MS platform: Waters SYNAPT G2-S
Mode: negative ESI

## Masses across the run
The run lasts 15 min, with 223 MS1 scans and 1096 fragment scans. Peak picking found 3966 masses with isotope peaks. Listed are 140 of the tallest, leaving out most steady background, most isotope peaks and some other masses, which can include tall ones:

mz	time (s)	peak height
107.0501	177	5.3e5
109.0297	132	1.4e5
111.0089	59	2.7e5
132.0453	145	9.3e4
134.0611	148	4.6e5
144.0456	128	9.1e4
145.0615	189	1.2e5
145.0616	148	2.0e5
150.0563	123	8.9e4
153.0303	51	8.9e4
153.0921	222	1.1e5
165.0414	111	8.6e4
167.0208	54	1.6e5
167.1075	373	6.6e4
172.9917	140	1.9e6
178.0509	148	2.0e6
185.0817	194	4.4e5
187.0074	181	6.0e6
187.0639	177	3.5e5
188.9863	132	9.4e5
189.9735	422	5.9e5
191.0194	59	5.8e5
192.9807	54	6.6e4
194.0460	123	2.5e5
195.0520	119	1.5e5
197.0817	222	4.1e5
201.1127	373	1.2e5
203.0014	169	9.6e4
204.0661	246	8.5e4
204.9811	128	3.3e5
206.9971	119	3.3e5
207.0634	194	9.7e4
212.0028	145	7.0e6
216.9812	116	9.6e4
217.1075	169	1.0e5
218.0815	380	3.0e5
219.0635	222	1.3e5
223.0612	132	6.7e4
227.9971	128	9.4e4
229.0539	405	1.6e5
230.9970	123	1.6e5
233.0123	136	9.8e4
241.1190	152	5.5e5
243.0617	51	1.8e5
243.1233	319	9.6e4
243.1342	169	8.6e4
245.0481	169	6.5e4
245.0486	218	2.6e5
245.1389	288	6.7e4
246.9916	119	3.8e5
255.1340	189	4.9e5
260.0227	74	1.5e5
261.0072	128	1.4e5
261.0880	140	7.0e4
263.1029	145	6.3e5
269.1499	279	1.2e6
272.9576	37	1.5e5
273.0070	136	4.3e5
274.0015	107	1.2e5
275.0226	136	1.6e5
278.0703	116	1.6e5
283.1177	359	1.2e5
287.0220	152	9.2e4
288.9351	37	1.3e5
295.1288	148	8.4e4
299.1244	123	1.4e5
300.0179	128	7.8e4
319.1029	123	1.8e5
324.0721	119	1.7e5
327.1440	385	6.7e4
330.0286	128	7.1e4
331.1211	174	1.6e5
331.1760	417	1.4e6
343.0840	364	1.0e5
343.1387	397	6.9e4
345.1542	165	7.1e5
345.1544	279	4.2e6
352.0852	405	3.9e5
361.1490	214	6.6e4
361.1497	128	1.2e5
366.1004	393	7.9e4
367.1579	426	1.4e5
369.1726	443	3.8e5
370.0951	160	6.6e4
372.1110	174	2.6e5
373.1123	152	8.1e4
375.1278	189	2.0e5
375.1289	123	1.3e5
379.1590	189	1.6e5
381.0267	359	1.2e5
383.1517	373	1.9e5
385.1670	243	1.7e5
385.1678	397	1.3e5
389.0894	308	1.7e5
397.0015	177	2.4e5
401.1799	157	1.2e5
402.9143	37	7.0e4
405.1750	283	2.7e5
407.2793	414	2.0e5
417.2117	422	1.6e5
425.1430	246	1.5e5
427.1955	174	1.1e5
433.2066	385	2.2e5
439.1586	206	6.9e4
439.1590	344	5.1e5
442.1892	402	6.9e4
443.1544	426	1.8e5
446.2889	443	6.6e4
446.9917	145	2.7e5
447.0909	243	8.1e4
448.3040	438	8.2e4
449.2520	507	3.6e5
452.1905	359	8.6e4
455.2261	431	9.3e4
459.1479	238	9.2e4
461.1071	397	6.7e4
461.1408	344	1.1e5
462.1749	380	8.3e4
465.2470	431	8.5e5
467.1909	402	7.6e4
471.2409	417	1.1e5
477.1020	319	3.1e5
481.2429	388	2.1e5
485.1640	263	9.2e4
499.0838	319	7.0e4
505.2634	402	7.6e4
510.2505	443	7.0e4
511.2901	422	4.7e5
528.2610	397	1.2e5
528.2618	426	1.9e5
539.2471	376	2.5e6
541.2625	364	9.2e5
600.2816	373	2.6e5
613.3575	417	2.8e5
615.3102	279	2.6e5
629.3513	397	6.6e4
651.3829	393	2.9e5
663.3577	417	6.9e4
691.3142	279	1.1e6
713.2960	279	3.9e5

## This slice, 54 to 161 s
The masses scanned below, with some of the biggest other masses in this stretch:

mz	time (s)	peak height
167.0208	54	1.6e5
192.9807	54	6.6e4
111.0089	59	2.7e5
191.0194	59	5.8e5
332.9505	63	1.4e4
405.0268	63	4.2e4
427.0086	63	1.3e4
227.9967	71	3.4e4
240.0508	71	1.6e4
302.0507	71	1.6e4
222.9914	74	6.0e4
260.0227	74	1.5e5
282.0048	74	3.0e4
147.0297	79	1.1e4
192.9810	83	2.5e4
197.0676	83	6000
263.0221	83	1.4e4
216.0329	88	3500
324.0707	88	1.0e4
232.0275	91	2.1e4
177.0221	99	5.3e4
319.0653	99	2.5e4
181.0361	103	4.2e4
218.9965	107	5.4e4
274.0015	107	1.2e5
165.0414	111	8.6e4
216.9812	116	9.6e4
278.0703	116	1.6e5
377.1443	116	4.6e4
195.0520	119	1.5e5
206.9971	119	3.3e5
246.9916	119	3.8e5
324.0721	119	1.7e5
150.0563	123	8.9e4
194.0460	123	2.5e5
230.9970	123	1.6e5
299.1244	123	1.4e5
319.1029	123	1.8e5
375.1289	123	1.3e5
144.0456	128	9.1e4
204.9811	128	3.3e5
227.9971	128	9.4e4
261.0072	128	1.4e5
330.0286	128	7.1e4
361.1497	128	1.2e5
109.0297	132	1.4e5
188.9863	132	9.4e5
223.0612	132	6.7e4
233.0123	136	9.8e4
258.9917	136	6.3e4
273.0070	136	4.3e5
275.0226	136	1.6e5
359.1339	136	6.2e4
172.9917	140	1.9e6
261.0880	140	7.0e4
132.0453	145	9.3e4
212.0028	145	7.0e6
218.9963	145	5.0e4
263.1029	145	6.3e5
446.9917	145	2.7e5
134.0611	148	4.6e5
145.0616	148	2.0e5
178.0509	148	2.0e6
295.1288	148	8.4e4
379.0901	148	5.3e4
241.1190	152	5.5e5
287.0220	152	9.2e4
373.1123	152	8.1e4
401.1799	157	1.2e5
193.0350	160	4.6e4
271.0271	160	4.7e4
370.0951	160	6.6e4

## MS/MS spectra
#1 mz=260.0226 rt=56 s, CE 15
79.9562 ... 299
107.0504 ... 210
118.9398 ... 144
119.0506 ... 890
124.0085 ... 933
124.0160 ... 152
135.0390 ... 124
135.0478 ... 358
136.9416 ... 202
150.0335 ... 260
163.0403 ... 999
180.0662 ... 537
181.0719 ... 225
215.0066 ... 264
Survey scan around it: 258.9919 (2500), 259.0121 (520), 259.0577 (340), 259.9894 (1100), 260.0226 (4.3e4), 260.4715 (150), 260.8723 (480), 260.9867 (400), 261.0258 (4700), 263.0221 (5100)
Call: Ion formula probably C9H10NO6S-.
Possible structures for C9H11NO6S [M-H]- (probability): tyrosine O-sulfate, NC(Cc1ccc(OS(=O)(=O)O)cc1)C(=O)O 0.20; 2-amino-3-(2-sulfooxyphenyl)propanoic acid, NC(Cc1ccccc1OS(=O)(=O)O)C(=O)O 0.09; sulfo 2-amino-3-phenylpropaneperoxoate, NC(Cc1ccccc1)C(=O)OOS(=O)(=O)O 0.04; not listed 0.67
Peak formulas, by exact mass: 180.0662: C9H10NO3- (loss of SO3); 163.0403: C9H7O3- (loss of H3NO3S); 124.0085: C2H6NO3S-; 119.0506: C8H7O-; 107.0504: C7H7O-

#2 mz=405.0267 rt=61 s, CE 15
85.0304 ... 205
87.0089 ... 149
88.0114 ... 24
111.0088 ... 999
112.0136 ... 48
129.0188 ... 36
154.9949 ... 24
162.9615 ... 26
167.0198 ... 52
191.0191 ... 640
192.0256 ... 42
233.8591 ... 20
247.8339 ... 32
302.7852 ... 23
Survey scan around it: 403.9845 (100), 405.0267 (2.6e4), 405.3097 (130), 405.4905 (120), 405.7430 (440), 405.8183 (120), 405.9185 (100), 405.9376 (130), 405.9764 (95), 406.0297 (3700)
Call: No annotation.

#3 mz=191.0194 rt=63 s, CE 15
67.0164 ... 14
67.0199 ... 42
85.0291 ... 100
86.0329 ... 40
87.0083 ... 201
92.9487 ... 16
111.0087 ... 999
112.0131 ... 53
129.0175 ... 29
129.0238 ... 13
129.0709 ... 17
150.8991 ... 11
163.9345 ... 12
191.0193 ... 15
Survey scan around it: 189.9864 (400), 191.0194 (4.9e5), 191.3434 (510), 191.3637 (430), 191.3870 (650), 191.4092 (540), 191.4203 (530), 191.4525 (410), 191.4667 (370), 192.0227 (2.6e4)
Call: Neutral formula C6H8O7 ([M-H]-); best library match Citric acid, SMILES O=C(O)CC(O)(CC(=O)O)C(=O)O.
Peak formulas, by exact mass: 191.0193: C6H7O7- (precursor); 111.0087: C5H3O3- (loss of CH4O4); 87.0083: C3H3O3-; 85.0291: C4H5O2-; 67.0199: C4H3O-

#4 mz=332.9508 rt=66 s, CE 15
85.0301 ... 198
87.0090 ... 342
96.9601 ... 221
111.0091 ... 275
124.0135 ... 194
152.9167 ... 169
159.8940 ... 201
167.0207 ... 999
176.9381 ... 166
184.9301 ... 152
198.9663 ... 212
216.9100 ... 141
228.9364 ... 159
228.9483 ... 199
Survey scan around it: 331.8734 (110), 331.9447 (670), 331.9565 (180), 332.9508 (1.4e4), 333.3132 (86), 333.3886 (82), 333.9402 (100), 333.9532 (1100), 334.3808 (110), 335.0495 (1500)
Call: No confident match or formula.

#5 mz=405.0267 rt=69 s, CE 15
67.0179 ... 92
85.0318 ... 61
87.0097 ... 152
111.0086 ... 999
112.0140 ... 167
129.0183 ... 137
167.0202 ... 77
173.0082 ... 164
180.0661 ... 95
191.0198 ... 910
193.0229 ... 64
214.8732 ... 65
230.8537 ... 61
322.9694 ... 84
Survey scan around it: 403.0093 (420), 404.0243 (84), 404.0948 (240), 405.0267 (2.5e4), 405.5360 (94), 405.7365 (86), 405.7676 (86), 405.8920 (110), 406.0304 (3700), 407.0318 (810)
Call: Comes out with scan 3, and the two masses fit one molecule, C6H8O7, as [M-H]- there and [2M+Na-2H]- here. From this scan alone: Unassigned.

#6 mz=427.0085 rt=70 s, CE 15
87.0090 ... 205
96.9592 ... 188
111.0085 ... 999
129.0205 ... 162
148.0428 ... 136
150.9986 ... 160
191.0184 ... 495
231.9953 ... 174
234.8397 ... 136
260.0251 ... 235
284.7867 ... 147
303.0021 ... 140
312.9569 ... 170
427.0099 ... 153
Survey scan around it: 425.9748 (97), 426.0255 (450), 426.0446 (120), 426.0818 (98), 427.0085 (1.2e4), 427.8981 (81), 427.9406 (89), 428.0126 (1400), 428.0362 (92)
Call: Formula candidates: C15H11N2O11S- 0.09.

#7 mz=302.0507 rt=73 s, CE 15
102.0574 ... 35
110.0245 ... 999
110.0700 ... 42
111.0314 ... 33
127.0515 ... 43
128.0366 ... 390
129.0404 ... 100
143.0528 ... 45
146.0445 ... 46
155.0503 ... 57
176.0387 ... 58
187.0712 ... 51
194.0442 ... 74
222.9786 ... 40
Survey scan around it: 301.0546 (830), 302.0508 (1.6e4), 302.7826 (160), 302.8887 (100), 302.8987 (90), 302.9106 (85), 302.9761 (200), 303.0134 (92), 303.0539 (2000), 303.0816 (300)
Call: Likely formula C11H13NO9 ([M-H]-, ion C11H12NO9-). This scan alone may not settle the call.
Possible structures for C11H13NO9 [M-H]- (probability): O=C(O)CCC(C(=O)O)N1C(=O)CC(O)(CC(=O)O)C1=O 0.11; O=C(O)C=C(CC(=O)NC(CCC(=O)O)C(=O)O)C(=O)O (in silico) 0.10; not listed 0.79
Peak formulas, by exact mass: 128.0366: C5H6NO3-; 110.0245: C5H4NO2-

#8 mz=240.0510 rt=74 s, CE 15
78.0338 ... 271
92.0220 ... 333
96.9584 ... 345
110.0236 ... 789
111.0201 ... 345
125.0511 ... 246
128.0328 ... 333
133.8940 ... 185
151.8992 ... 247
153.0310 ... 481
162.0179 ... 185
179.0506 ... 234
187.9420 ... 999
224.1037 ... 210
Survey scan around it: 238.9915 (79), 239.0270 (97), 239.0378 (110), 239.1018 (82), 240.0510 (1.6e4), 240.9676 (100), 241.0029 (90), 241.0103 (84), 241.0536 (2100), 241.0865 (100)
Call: Ion formula C10H10NO6-; adduct and structure open. This scan alone may not settle the call. Much of the strong signal is not assigned to this ion.

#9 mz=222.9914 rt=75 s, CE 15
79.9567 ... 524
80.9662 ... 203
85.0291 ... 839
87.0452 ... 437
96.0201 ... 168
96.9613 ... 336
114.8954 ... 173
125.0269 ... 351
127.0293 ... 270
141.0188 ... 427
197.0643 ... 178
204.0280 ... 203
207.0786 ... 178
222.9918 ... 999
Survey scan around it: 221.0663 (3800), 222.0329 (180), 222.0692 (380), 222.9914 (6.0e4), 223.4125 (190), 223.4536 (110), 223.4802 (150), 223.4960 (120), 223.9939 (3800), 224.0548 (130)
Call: Ion formula probably C6H7O7S-.
Peak formulas, by exact mass: 222.9918: C6H7O7S- (precursor); 141.0188: C6H5O4- (loss of H2O3S); 96.9613: HO4S-; 87.0452: C4H7O2-; 85.0291: C4H5O2-; 80.9662: HO3S-

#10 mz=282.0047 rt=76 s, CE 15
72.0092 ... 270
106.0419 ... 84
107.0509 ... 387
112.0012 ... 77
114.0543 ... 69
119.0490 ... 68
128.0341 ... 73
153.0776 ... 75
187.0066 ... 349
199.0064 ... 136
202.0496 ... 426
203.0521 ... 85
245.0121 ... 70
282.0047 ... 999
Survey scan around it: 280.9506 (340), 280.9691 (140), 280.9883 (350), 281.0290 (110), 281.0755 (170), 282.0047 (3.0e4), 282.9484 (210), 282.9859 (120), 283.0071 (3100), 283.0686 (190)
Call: [M+Na-2H]- of C9H11NO6S; best candidate, uncertain: tyrosine O-sulfate, NC(Cc1ccc(OS(=O)(=O)O)cc1)C(=O)O. Class: Carboxylic acids and derivatives. This ion alone may not settle the call.
Peak formulas, by exact mass: 282.0047: C9H9NNaO6S- (precursor); 245.0121: C9H9O6S- (loss of NNa); 202.0496: C9H9NNaO3- (loss of SO3); 187.0066: C7H7O4S- (loss of C2H2NNaO2); 112.0012: C2H3NNaO3-; 107.0509: C7H7O-; 72.0092: C2H2NO2-

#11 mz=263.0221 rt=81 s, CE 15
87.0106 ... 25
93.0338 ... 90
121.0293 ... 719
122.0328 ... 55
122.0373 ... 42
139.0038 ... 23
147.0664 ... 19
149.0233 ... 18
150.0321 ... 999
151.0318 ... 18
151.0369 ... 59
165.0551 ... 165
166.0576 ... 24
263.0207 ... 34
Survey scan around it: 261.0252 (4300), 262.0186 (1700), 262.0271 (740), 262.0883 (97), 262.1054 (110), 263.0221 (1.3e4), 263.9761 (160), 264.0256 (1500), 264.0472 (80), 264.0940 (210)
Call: Ion formula probably C9H11O7S-.
Possible structures for C9H12O7S [M-H]- (probability): COc1cc(C(O)CO)ccc1OS(=O)(=O)O 0.46; not listed 0.54
Peak formulas, by exact mass: 263.0207: C9H11O7S- (precursor); 165.0551: C9H9O3- (loss of H2O4S); 121.0293: C7H5O2-; 93.0338: C6H5O-

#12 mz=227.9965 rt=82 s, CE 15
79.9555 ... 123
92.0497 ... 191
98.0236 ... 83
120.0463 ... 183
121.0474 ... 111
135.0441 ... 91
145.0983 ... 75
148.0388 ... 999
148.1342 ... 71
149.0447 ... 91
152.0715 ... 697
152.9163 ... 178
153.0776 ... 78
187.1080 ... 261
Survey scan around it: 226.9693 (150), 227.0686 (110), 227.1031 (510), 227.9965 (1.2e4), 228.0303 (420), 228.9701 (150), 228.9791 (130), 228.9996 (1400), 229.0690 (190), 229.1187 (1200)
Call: Ion formula C8H6NO5S-; adduct and structure open. This scan alone may not settle the call. Much of the strong signal is not assigned to this ion.

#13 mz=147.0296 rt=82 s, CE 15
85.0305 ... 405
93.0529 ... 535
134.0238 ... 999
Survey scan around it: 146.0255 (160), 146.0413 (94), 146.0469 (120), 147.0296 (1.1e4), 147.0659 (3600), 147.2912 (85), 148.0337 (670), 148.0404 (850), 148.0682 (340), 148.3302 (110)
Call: Ion formula C5H7O5-; adduct and structure open. This scan alone may not settle the call. Much of the strong signal is not assigned to this ion.

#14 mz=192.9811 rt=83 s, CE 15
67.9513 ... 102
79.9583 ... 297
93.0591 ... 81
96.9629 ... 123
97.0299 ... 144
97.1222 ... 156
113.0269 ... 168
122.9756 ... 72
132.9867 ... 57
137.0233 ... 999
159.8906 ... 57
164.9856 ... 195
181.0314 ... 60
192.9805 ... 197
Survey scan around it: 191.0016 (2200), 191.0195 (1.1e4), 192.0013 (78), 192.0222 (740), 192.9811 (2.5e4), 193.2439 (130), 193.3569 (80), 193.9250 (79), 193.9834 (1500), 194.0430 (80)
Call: Ion formula probably C5H5O6S-. Much of the strong signal is not assigned to this ion.

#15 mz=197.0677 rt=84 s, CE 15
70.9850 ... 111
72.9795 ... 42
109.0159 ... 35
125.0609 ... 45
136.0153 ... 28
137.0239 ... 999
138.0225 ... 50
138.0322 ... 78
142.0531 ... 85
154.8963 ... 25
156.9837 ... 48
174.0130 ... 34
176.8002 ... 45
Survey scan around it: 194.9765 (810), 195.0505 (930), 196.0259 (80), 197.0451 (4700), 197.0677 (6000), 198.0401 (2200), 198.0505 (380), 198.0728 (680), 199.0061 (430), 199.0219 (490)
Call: Ion formula probably C7H9N4O3-. This scan alone may not settle the call.

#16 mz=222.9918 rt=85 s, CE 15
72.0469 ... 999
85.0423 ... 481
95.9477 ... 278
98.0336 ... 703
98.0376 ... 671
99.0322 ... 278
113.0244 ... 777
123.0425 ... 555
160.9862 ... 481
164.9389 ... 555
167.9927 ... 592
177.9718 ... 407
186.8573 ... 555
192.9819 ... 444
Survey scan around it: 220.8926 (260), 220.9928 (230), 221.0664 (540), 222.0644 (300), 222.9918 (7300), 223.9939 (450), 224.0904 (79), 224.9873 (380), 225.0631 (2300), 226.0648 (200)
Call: Ion formula probably C6H7O7S-. This scan alone may not settle the call. Much of the strong signal is not assigned to this ion.

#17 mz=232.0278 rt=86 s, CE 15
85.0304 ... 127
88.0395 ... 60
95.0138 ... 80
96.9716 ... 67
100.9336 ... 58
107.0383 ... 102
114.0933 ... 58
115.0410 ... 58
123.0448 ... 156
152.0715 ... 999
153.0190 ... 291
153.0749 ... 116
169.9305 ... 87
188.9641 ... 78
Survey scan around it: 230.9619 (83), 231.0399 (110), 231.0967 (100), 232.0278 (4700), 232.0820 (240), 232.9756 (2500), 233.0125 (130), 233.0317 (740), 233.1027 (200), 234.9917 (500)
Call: Likely formula C8H11NO5S ([M-H]-, ion C8H10NO5S-).
Possible structures for C8H11NO5S [M-H]- (probability): dopamine 4-O-sulfate, NCCc1ccc(OS(=O)(=O)O)c(O)c1 0.17; [3-(2-amino-1-hydroxyethyl)phenyl] hydrogen sulfate, NCC(O)c1cccc(OS(=O)(=O)O)c1 0.12; dopamine 3-O-sulfate, NCCc1ccc(O)c(OS(=O)(=O)O)c1 0.11; not listed 0.60
Peak formulas, by exact mass: 153.0190: C7H5O4- (loss of CH5NOS); 152.0715: C8H10NO2- (loss of SO3); 123.0448: C7H7O2-; 115.0410: C5H7O3-; 95.0138: C5H3O2-; 88.0395: C3H6NO2-; 85.0304: C4H5O2-

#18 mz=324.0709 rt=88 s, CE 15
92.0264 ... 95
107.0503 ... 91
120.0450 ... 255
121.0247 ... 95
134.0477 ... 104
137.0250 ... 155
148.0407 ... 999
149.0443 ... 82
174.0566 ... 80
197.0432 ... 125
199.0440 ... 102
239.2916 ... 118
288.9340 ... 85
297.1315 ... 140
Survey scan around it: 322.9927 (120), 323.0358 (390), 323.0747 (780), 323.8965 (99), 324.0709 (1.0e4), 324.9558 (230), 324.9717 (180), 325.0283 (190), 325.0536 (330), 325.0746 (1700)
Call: Ion formula probably C14H14NO8-. This scan alone may not settle the call.
Peak formulas, by exact mass: 174.0566: C10H8NO2-; 148.0407: C8H6NO2-; 137.0250: C7H5O3-; 120.0450: C7H6NO-; 107.0503: C7H7O-

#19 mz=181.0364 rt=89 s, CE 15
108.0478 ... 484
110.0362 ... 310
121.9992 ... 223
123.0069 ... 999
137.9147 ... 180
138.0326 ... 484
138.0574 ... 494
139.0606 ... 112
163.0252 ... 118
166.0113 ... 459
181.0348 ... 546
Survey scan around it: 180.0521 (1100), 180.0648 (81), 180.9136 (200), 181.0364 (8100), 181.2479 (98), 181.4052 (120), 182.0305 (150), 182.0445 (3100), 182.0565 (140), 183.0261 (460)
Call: Mass differences fit H2O to 163.0252.

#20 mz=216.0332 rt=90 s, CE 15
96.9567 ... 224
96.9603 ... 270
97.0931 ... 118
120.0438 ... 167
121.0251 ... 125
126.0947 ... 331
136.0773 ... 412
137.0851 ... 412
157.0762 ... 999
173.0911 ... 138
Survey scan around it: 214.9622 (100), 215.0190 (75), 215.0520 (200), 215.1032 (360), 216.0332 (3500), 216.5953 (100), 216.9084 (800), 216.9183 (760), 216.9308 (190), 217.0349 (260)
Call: Ion formula C8H10NO4S-; adduct and structure open. This scan alone may not settle the call. Much of the strong signal is not assigned to this ion.

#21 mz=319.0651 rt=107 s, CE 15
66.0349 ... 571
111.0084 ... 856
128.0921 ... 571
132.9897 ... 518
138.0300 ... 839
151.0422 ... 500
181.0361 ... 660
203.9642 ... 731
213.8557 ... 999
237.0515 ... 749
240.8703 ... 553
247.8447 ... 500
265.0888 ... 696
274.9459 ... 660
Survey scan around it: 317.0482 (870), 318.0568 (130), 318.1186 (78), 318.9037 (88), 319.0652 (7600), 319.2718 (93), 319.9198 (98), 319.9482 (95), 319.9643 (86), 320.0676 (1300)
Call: Ion formula probably C12H15O10-. This scan alone may not settle the call. Much of the strong signal is not assigned to this ion.

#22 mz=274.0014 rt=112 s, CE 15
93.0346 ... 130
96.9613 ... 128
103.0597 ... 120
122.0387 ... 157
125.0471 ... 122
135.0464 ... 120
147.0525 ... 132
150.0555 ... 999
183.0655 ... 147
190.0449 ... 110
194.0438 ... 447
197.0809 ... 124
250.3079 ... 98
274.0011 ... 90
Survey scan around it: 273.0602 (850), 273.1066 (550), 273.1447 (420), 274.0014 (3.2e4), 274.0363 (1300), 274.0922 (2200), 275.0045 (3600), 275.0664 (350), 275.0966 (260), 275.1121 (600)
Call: Ion formula probably C9H8NO7S-.
Peak formulas, by exact mass: 274.0011: C9H8NO7S- (precursor); 150.0555: C8H8NO2-; 135.0464: C8H7O2-; 96.9613: HO4S-; 93.0346: C6H5O-

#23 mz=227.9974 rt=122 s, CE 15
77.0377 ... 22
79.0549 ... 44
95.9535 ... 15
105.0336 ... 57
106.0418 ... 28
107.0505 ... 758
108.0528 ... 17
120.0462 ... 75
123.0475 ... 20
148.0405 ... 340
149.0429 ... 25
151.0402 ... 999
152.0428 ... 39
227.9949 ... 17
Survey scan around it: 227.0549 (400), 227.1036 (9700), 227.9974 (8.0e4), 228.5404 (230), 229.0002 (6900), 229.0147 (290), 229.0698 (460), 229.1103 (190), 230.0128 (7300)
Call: Ion formula probably C8H6NO5S-. This scan alone may not settle the call. Much of the strong signal is not assigned to this ion.

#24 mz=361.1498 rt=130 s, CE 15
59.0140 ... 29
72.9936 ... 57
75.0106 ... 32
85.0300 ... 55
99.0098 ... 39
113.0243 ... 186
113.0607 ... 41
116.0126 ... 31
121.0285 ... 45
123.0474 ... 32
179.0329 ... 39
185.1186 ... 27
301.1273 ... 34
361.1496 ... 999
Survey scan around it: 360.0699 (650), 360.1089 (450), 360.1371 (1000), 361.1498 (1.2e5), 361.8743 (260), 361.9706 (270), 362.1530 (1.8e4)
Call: Ion formula probably C16H25O9-.
Peak formulas, by exact mass: 361.1496: C16H25O9- (precursor); 301.1273: C14H21O7- (loss of C2H4O2); 185.1186: C10H17O3-; 121.0285: C7H5O2-; 113.0607: C6H9O2-; 113.0243: C5H5O3-; 99.0098: C4H3O3-; 85.0300: C4H5O2-; 72.9936: C2HO3-; 59.0140: C2H3O2-

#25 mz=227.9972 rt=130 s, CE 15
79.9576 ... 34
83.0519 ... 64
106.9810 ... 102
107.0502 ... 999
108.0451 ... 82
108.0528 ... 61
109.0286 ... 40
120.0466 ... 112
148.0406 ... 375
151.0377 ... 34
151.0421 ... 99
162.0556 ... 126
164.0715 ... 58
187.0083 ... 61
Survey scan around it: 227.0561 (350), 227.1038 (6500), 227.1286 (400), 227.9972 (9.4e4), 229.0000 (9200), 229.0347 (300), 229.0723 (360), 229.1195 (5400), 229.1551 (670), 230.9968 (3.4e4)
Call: Ion formula probably C8H6NO5S-.

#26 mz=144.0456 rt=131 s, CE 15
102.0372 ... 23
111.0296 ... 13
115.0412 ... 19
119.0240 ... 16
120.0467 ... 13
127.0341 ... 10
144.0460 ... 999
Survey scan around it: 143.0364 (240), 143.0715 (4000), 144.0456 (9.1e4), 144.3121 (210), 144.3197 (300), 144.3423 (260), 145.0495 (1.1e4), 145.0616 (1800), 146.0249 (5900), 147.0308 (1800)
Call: Likely formula C9H7NO ([M-H]-, ion C9H6NO-).

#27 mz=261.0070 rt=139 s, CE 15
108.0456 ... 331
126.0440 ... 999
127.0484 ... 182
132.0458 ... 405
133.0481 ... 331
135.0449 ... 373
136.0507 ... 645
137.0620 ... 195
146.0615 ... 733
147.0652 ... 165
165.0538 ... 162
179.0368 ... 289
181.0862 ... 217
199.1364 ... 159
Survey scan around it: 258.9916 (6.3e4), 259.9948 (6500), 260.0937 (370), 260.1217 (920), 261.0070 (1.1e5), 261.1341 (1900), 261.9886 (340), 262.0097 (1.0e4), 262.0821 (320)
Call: Ion formula probably C9H9O7S-. Much of the strong signal is not assigned to this ion.

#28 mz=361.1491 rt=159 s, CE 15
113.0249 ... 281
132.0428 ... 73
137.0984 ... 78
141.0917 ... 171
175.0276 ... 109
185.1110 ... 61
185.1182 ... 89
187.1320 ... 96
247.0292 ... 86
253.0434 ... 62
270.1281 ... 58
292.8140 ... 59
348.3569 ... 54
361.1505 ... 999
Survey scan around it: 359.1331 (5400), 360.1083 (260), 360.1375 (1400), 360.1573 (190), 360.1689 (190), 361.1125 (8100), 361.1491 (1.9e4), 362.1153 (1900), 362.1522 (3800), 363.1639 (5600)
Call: Ion formula probably C16H25O9-. This scan alone may not settle the call.

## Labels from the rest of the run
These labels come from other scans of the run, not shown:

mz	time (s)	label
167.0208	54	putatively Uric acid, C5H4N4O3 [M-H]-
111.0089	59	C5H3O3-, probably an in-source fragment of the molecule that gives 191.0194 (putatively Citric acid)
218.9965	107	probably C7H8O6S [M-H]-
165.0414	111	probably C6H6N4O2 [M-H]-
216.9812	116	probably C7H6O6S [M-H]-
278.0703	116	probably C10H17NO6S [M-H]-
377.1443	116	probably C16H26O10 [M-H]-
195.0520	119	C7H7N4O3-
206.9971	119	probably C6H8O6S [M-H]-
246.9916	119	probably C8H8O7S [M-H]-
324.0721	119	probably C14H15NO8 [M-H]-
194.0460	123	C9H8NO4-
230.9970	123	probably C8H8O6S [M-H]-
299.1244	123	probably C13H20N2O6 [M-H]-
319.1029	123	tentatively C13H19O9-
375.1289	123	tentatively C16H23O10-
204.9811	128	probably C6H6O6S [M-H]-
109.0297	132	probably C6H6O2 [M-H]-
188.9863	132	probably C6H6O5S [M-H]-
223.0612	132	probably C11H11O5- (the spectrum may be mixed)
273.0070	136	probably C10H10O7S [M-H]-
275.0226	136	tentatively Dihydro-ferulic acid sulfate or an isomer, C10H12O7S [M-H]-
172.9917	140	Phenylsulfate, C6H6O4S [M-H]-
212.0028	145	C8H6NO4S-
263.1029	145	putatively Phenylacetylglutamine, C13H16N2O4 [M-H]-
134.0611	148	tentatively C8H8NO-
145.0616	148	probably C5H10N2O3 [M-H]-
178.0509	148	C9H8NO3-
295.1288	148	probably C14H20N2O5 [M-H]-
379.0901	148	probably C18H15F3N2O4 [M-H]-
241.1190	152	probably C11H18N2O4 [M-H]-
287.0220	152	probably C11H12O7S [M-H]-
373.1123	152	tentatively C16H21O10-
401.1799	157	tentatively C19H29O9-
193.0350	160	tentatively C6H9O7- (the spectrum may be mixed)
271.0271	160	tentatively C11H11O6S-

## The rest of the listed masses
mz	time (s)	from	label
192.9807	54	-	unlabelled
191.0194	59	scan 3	putatively Citric acid, C6H8O7 [M-H]-
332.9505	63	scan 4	unlabelled
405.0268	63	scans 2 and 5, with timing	probably [2M+Na-2H]- of the molecule that gives 191.0194 (putatively Citric acid)
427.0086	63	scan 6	unlabelled
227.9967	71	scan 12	probably C8H6NO5S- (the spectrum may be mixed)
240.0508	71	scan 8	probably C10H10NO6- (the spectrum may be mixed)
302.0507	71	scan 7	probably C11H13NO9 [M-H]-
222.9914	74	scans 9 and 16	tentatively C6H7O7S-
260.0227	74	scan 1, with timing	probably [M-H]- of the molecule that gives 282.0048 (tentatively tyrosine O-sulfate)
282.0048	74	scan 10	tentatively tyrosine O-sulfate, C9H11NO6S [M+Na-2H]-
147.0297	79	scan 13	probably C5H7O5- (the spectrum may be mixed)
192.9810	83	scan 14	tentatively C5H5O6S- (the spectrum may be mixed)
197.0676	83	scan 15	tentatively C7H9N4O3-
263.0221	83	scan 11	tentatively C9H11O7S-
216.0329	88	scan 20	probably C8H10NO4S- (the spectrum may be mixed)
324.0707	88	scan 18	tentatively C14H14NO8-
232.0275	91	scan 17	probably C8H11NO5S [M-H]-
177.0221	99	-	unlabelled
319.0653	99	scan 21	tentatively C12H15O10- (the spectrum may be mixed)
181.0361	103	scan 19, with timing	probably an in-source fragment of the molecule that gives 319.0653 (tentatively C12H15O10-)
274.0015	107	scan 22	tentatively C9H8NO7S-
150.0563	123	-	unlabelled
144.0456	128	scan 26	probably C9H7NO [M-H]-
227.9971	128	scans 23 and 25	tentatively C8H6NO5S- (the spectrum may be mixed)
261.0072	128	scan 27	tentatively C9H9O7S- (the spectrum may be mixed)
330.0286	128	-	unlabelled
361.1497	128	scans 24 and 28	tentatively C16H25O9-
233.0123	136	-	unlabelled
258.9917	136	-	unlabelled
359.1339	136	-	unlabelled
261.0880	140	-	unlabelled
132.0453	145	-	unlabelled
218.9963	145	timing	probably [M+HCOO]- of the molecule that gives 172.9917 (Phenylsulfate)
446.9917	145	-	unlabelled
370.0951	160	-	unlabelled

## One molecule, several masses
- At 59 s, 3 masses probably come from one molecule, putatively Citric acid (C6H8O7): 191.0194 [M-H]-, 405.0268 [2M+Na-2H]- and 111.0089 fragment.
- At 74 s, 2 masses probably come from one molecule, tentatively tyrosine O-sulfate (C9H11NO6S): 282.0048 [M+Na-2H]- and 260.0227 [M-H]-.
- At 140 s, 2 masses probably come from one molecule, Phenylsulfate (C6H6O4S): 172.9917 [M-H]- and 218.9963 [M+HCOO]-.